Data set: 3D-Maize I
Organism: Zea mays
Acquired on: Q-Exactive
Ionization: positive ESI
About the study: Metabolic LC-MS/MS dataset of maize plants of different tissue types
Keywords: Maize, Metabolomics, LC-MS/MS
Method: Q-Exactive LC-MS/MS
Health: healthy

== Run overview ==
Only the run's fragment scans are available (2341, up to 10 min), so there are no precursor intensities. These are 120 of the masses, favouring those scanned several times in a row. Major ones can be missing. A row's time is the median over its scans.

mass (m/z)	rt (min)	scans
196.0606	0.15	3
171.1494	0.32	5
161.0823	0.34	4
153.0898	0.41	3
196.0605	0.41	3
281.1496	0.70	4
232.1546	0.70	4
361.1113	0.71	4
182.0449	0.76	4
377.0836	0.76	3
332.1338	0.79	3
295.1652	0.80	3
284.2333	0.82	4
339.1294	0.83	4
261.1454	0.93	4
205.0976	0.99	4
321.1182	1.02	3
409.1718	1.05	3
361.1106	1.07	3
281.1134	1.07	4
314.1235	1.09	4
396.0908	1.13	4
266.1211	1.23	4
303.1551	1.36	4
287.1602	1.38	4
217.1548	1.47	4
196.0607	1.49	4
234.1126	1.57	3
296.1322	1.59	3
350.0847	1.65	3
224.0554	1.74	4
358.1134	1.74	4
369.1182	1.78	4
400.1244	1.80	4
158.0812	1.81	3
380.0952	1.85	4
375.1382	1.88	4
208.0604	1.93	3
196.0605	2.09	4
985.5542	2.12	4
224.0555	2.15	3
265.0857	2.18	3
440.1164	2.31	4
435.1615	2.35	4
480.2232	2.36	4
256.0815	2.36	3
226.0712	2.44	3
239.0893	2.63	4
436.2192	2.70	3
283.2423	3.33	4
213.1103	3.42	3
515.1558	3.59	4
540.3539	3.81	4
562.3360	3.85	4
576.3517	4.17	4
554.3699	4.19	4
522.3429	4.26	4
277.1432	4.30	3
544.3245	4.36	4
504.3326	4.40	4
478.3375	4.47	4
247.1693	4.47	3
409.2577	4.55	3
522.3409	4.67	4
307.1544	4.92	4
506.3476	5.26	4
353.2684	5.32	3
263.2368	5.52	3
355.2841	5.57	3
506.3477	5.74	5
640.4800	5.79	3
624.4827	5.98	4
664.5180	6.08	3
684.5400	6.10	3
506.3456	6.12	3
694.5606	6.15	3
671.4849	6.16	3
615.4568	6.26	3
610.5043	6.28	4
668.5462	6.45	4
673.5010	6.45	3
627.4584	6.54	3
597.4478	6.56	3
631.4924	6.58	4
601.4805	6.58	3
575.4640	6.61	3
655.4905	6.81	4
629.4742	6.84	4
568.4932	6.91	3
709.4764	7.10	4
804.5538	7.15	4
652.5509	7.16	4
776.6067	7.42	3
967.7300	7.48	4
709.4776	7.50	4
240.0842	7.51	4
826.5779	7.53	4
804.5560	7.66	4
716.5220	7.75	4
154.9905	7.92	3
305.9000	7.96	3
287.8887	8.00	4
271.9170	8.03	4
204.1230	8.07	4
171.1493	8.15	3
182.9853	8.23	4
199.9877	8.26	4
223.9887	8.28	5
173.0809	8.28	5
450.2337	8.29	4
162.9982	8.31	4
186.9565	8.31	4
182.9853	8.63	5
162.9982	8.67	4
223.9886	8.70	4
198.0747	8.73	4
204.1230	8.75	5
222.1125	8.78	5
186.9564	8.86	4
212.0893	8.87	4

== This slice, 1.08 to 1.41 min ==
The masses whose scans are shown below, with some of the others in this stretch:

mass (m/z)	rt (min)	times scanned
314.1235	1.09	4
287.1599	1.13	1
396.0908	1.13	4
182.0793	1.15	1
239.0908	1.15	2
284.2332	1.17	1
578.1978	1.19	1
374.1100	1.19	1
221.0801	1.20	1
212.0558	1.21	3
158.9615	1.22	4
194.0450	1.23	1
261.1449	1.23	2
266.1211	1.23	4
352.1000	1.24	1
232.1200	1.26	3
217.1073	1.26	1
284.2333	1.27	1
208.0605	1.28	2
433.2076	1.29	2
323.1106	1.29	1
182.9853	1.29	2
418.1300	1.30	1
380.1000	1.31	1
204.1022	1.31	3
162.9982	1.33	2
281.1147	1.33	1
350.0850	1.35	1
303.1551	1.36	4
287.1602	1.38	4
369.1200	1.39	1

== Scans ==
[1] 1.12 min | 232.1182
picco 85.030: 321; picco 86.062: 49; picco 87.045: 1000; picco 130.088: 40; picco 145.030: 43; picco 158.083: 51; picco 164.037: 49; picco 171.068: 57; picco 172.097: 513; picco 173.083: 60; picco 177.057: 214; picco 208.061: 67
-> Best ion formula, uncertain: C10H18NO5+. This scan alone may not settle the call.
Fragment ions:
87.045 C4H7O2+
172.097 C8H14NO3+ (loss of C2H4O2)
Ranked candidates for C10H17NO5 [M+H]+:
0.14 2-[acetyl(2-acetyloxyethyl)amino]ethyl acetate, CC(=O)OCCN(CCOC(C)=O)C(C)=O
0.86 none of these

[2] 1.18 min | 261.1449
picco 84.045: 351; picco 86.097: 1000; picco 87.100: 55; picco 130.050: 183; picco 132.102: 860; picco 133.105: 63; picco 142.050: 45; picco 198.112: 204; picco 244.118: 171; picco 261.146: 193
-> Neutral formula C11H20N2O5 ([M+H]+); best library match gamma-Glutamylleucine, SMILES CC(C)CC(NC(=O)CCC(N)C(=O)O)C(=O)O. Isomers are not excluded. Belongs to Organic acids and derivatives > Carboxylic acids and derivatives.
Fragment ions:
84.045 C4H6NO+
86.097 C5H12N+
130.050 C5H8NO3+
132.102 C6H14NO2+
142.050 C6H8NO3+
198.112 C10H16NO3+ (loss of CH5NO2)
244.118 C11H18NO5+ (loss of NH3)
261.146 precursor

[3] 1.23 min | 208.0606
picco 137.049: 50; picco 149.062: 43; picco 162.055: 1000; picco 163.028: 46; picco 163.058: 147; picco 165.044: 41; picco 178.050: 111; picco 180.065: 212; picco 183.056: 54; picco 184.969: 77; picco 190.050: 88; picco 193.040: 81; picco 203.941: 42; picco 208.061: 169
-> C10H10NO4+; most likely C10H9NO4 as [M+H]+. No structure assigned.
Fragment ions:
162.055 C9H8NO2+ (loss of CH2O2)
178.050 C9H8NO3+ (loss of CH2O)
180.065 C9H10NO3+ (loss of CO)
190.050 C10H8NO3+ (loss of H2O)
208.061 precursor
Ranked candidates for C10H9NO4 [M+H]+:
0.17 2-(6-methoxy-1,2-benzoxazol-3-yl)acetic acid, COc1ccc2c(CC(=O)O)noc2c1
0.83 none of these

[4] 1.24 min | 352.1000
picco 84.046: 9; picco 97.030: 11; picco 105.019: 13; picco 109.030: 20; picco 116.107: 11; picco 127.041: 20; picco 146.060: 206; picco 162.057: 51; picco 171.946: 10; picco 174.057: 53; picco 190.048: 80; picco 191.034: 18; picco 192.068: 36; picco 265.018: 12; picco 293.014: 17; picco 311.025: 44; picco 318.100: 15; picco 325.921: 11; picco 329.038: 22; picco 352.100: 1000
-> C14H19NNaO8+; most likely C14H19NO8 as [M+Na]+. No structure assigned. This scan alone may not settle the call.
Fragment ions:
84.046 C4H6NO+
105.019 C3H5O4+
116.107 C6H14NO+
146.060 C9H8NO+
190.048 C8H9NNaO3+
191.034 C10H7O4+
352.100 precursor
Ranked candidates for C14H19NO8 [M+Na]+:
0.10 Lithospermoside, N#CC=C1C=CC(O)C(O)C1OC1OC(CO)C(O)C(O)C1O
0.90 none of these

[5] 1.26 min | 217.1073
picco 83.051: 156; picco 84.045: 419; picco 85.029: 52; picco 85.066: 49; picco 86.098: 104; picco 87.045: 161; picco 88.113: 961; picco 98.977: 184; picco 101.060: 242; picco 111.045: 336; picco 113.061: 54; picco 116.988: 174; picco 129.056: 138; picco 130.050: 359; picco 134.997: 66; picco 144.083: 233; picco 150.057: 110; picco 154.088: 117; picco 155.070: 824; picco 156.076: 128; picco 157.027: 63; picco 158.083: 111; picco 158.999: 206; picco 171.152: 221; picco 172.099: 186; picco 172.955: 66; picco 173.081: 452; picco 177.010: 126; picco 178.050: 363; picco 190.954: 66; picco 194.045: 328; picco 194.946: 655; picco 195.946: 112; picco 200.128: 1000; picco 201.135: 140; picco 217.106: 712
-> Small ions: 111.045 C6H7O2+, 101.060 C5H9O2+, 84.045 C4H6NO+.

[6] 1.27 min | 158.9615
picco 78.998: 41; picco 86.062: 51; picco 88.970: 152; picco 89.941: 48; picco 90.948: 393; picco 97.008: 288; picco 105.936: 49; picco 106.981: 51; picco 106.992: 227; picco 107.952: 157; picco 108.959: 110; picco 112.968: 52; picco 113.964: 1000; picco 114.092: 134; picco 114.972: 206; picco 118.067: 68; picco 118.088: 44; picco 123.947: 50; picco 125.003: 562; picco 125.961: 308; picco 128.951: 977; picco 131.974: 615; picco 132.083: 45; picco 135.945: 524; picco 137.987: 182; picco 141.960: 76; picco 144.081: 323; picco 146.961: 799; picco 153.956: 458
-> Likely salt cluster ion.

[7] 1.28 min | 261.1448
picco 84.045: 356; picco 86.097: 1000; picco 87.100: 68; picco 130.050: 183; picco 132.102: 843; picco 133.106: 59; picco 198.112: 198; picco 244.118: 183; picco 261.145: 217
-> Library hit: gamma-Glutamylleucine; C11H20N2O5; [M+H]+; NC(CCC(=O)NC(CC(C)C)C(=O)O)C(=O)O. A positional isomer or stereoisomer could give the same spectrum. Compound class: Organic acids and derivatives / Carboxylic acids and derivatives.
Fragment ions:
84.045 C4H6NO+
86.097 C5H12N+
130.050 C5H8NO3+
132.102 C6H14NO2+
198.112 C10H16NO3+ (loss of CH5NO2)
244.118 C11H18NO5+ (loss of NH3)
261.145 precursor

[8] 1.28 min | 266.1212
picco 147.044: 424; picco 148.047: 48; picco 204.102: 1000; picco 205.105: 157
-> C14H20NO2S+; most likely C14H20NO2S as [M]+. No structure assigned.
Fragment ions:
147.044 C9H7O2+
204.102 C12H14NO2+ (loss of C2H6S)
Ranked candidates for C14H20NO2S [M]+:
0.24 C[S+](C)CCCNC(=O)C=Cc1ccc(O)cc1 (in silico)
0.76 none of these

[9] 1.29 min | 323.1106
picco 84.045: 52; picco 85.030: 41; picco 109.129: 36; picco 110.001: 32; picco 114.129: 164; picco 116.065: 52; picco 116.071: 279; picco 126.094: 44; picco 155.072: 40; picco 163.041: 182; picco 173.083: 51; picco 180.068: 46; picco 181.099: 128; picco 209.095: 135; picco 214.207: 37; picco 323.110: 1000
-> Best ion formula, uncertain: C14H20NaO7+. Another ion of the same compound would help confirm this.

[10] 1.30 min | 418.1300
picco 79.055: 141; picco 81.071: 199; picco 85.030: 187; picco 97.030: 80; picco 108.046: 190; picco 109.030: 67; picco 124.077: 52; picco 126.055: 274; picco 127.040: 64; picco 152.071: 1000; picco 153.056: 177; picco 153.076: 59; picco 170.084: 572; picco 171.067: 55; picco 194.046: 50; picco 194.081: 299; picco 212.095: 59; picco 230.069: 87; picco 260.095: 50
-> Small ions: 171.067 C9H7N4+, 152.071 C8H10NO2+, 126.055 C6H8NO2+.

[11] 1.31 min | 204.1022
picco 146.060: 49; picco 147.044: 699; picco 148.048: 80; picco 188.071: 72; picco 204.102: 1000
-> Composition C12H14NO2+; not identified further.
Fragment ions:
146.060 C9H8NO+ (loss of C3H6O)
147.044 C9H7O2+ (loss of C3H7N)
188.071 C11H10NO2+ (loss of CH4)
204.102 precursor

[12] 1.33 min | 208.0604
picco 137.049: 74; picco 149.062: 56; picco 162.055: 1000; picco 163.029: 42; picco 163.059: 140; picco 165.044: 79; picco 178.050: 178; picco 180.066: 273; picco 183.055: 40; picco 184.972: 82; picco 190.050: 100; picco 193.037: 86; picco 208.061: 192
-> C10H10NO4+; most likely C10H9NO4 as [M+H]+. No structure assigned.
Fragment ions:
162.055 C9H8NO2+ (loss of CH2O2)
178.050 C9H8NO3+ (loss of CH2O)
180.066 C9H10NO3+ (loss of CO)
190.050 C10H8NO3+ (loss of H2O)
208.061 precursor

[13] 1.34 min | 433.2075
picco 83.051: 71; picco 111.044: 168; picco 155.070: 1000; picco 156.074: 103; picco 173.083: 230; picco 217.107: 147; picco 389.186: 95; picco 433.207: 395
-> [2M+H]+ of C10H16O5; best candidate, uncertain: Lactone G (AA-DEG), O=C1CCCCC(=O)OCCOCCO1. Another ion of the same compound would help confirm this.
Fragment ions:
111.044 C6H7O2+
155.070 C8H11O3+
217.107 C10H17O5+
433.207 precursor

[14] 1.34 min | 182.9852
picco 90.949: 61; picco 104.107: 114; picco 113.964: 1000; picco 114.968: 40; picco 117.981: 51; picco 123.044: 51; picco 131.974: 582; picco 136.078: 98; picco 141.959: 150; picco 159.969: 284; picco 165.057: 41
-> Likely inorganic or metal-containing ion.

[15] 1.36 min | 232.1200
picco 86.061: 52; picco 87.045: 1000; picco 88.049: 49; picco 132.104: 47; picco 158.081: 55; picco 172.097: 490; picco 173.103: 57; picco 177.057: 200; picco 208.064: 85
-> Small ions: 158.081 C7H12NO3+, 87.045 C4H7O2+, 86.061 C4H8NO+.

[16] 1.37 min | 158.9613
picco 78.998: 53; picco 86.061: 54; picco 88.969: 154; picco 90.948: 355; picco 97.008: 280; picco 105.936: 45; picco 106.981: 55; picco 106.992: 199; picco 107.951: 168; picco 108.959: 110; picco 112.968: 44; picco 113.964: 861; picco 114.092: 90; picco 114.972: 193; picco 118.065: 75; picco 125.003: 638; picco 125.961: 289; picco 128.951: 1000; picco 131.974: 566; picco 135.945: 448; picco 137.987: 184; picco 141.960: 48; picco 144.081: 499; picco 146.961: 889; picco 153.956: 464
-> Likely salt cluster ion.

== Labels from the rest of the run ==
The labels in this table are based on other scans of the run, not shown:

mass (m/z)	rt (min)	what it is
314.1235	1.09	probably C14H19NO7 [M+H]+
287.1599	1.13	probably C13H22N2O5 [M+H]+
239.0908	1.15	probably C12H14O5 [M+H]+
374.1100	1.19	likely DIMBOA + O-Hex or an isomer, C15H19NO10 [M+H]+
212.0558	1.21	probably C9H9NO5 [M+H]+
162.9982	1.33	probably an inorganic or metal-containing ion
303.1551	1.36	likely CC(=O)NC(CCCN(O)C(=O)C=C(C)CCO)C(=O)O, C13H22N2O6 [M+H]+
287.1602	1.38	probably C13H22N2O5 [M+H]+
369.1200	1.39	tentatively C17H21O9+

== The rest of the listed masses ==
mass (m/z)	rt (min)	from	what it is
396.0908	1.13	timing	probably [M+Na]+ of the molecule that gives 374.1100 (likely DIMBOA + O-Hex or an isomer)
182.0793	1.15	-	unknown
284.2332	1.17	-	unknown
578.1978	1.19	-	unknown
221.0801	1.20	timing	probably [M+H-H2O]+ of the molecule that gives 239.0908 (C12H14O5)
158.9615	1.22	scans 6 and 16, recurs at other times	probably a salt cluster ion (perhaps background, or a peak's tail)
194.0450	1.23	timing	probably [M+H-H2O]+ of the molecule that gives 212.0558 (C9H9NO5)
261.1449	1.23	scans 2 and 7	putatively gamma-Glutamylleucine or an isomer, C11H20N2O5 [M+H]+
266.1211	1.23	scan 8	probably C14H20NO2S [M]+
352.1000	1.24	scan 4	probably C14H19NO8 [M+Na]+
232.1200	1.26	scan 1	tentatively C10H18NO5+
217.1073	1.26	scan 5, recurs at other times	unknown (perhaps background, or a peak's tail)
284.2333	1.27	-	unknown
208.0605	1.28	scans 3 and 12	probably C10H9NO4 [M+H]+
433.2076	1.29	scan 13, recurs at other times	tentatively Lactone G (AA-DEG), C10H16O5 [2M+H]+, usually a lab contaminant (perhaps background, or a peak's tail)
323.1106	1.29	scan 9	tentatively C14H20NaO7+
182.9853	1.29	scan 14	probably an inorganic or metal-containing ion
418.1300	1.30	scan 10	unknown
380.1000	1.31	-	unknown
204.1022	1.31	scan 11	C12H14NO2+
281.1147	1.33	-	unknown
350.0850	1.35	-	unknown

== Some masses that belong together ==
- At 1.15 min, 2 masses probably come from one molecule, C12H14O5: 239.0908 [M+H]+ and 221.0801 [M+H-H2O]+.
- At 1.19 min, 2 masses probably come from one molecule, likely DIMBOA + O-Hex or an isomer (C15H19NO10): 374.1100 [M+H]+ and 396.0908 [M+Na]+.
- At 1.21 min, 2 masses probably come from one molecule, C9H9NO5: 212.0558 [M+H]+ and 194.0450 [M+H-H2O]+.